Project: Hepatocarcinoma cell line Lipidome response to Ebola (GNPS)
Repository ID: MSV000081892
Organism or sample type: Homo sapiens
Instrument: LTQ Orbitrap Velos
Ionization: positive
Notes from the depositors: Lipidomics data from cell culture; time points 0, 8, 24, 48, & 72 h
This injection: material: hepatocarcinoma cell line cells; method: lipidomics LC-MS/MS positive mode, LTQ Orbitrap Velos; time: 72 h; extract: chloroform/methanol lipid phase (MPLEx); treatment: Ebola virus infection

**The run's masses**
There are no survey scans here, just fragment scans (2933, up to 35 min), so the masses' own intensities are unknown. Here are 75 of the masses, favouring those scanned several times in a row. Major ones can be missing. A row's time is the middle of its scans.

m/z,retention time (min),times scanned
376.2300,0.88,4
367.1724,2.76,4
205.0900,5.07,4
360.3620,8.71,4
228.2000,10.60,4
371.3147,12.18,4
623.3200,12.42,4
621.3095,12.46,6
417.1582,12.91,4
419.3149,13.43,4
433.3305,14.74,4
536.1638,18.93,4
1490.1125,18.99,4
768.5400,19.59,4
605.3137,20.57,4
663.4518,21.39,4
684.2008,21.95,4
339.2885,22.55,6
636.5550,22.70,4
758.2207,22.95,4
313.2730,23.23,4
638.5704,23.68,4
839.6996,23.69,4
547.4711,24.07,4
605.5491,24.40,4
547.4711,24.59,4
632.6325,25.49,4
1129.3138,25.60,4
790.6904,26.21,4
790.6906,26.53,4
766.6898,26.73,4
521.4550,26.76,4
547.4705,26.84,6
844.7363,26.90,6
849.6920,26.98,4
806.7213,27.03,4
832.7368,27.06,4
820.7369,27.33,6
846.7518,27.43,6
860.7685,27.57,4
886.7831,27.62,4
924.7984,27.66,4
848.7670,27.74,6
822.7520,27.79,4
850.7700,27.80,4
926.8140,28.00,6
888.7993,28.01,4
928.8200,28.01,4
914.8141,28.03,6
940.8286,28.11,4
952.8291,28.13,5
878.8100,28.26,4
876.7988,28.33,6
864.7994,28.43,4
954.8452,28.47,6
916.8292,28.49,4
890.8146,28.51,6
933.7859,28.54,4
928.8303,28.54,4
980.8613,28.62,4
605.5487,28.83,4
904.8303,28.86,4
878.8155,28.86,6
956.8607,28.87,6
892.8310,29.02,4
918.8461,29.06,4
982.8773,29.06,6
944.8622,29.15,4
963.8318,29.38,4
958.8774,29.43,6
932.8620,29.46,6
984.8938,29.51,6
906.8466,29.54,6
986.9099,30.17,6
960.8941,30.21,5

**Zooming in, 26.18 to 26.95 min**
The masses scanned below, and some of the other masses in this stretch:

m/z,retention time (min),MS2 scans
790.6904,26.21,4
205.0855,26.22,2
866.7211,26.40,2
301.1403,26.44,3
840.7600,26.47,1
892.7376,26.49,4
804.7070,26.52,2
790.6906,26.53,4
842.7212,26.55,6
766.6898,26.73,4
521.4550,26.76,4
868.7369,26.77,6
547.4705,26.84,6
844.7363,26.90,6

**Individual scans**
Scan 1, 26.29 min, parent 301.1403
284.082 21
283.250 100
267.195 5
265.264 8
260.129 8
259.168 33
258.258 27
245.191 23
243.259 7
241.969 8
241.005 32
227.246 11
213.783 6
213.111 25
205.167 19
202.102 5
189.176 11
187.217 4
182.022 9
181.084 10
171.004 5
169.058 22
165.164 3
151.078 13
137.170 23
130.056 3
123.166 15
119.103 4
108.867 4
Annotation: Tentative composition C16H22NaO4+. Some main peaks are unassigned, so the spectrum may be mixed.

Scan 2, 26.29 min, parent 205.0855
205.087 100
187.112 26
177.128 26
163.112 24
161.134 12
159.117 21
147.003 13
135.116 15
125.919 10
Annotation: Tentative composition C12H13O3+. This scan alone may not settle the call.

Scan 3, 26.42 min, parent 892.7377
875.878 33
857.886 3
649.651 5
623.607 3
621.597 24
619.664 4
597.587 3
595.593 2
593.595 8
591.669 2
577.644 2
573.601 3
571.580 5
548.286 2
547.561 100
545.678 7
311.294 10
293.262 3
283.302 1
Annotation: Composition C57H98NO6+; not identified further. This scan alone may not settle the call.

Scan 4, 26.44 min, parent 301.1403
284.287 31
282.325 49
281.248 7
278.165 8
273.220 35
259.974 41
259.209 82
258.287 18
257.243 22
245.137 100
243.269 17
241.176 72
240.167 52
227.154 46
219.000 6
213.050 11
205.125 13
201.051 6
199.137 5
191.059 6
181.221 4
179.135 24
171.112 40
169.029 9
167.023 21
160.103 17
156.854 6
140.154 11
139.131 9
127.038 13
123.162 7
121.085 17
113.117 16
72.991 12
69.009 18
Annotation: Tentative composition C16H22NaO4+. This scan alone may not settle the call. Some main peaks are unassigned, so the spectrum may be mixed.

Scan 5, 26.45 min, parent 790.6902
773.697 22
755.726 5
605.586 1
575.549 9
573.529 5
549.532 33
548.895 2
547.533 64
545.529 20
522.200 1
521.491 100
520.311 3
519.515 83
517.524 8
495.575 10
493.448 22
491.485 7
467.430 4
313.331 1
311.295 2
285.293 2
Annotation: Composition C49H92NO6+; not identified further. Likely class: Glycerolipids. This scan alone may not settle the call.
Peaks: 519.515 C35H67O2+; 545.529 C37H69O2+

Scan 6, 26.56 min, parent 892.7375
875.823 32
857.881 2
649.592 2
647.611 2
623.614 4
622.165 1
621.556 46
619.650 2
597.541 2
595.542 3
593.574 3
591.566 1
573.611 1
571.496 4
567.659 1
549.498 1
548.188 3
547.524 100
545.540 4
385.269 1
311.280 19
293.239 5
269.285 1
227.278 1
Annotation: Tentative composition C57H98NO6+.
Peaks: 547.524 C40H67+; 623.614 C44H79O+

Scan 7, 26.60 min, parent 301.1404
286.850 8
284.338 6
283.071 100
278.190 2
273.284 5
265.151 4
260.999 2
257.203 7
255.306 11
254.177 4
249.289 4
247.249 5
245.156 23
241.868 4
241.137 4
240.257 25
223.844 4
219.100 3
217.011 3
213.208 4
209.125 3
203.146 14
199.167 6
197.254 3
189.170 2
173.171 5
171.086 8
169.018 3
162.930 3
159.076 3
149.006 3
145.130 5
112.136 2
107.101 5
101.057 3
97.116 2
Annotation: Composition C16H22NaO4+; not identified further. This ion alone may not settle the call. Some main peaks are unassigned, so the spectrum may be mixed.

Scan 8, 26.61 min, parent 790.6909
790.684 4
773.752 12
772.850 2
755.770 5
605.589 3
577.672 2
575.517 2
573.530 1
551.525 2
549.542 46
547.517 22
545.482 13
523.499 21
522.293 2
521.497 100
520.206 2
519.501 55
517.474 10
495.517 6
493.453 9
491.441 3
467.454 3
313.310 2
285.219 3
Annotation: Composition C49H92NO6+; not identified further. This scan alone may not settle the call.

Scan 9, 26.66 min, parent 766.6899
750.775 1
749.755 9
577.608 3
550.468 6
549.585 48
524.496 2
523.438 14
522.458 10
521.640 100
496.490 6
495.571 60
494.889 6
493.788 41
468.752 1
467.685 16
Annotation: Tentative composition C47H92NO6+.

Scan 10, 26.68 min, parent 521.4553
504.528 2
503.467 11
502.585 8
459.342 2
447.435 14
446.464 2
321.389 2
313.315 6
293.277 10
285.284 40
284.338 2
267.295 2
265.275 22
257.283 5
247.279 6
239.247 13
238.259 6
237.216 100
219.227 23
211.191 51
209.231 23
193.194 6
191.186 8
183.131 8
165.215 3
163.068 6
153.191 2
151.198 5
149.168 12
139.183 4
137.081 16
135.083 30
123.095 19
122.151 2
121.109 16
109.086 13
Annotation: Tentative composition C33H61O4+. This scan alone may not settle the call. Some main peaks are unassigned, so the spectrum may be mixed.

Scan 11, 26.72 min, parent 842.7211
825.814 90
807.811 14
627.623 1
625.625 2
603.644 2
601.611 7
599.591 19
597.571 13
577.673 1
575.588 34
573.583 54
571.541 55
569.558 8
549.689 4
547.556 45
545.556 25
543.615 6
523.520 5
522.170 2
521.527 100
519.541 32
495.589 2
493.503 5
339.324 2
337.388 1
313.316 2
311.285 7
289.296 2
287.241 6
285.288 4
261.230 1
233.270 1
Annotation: Tentative composition C53H96NO6+.

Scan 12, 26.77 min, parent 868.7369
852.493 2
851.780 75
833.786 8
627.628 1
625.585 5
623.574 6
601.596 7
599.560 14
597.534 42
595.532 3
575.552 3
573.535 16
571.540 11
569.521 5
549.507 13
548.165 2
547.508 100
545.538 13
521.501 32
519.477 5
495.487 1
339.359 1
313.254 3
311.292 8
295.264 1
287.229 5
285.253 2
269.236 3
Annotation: Tentative composition C55H98NO6+.

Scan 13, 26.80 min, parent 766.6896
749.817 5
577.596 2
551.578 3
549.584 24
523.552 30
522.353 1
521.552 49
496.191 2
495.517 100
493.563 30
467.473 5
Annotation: Composition C47H92NO6+; not identified further. This scan alone may not settle the call.

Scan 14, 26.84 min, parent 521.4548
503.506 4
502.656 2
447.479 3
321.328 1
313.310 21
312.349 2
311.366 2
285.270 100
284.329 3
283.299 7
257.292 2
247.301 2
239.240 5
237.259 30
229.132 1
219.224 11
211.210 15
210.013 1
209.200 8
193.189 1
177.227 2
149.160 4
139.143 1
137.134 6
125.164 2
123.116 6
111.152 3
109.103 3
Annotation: Composition C33H61O4+; not identified further. This scan alone may not settle the call. Some main peaks are unassigned, so the spectrum may be mixed.

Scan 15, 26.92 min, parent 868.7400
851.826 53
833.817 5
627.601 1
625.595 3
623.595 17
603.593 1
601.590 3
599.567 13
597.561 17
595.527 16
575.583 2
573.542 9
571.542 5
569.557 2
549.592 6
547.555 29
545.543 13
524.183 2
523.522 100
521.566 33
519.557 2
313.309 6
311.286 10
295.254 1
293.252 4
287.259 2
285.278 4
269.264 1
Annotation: Tentative composition C55H98NO6+. This scan alone may not settle the call.

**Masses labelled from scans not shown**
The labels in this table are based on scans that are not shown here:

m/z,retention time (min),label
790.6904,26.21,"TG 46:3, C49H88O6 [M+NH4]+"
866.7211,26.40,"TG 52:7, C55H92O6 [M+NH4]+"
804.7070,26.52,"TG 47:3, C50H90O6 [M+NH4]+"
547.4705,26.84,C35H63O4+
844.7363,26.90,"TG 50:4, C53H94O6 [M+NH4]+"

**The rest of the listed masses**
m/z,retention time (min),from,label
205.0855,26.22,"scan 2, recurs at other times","tentatively C12H13O3+ (perhaps background, or a peak's tail)"
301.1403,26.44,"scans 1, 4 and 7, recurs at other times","tentatively C16H22NaO4+ (the spectrum may be mixed) (perhaps background, or a peak's tail)"
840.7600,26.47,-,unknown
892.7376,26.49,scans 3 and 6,probably C57H98NO6+
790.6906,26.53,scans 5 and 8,probably C49H92NO6+
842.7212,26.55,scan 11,tentatively C53H96NO6+
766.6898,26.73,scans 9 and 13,tentatively C47H92NO6+
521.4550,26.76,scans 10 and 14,tentatively C33H61O4+ (the spectrum may be mixed)
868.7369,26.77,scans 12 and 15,tentatively C55H98NO6+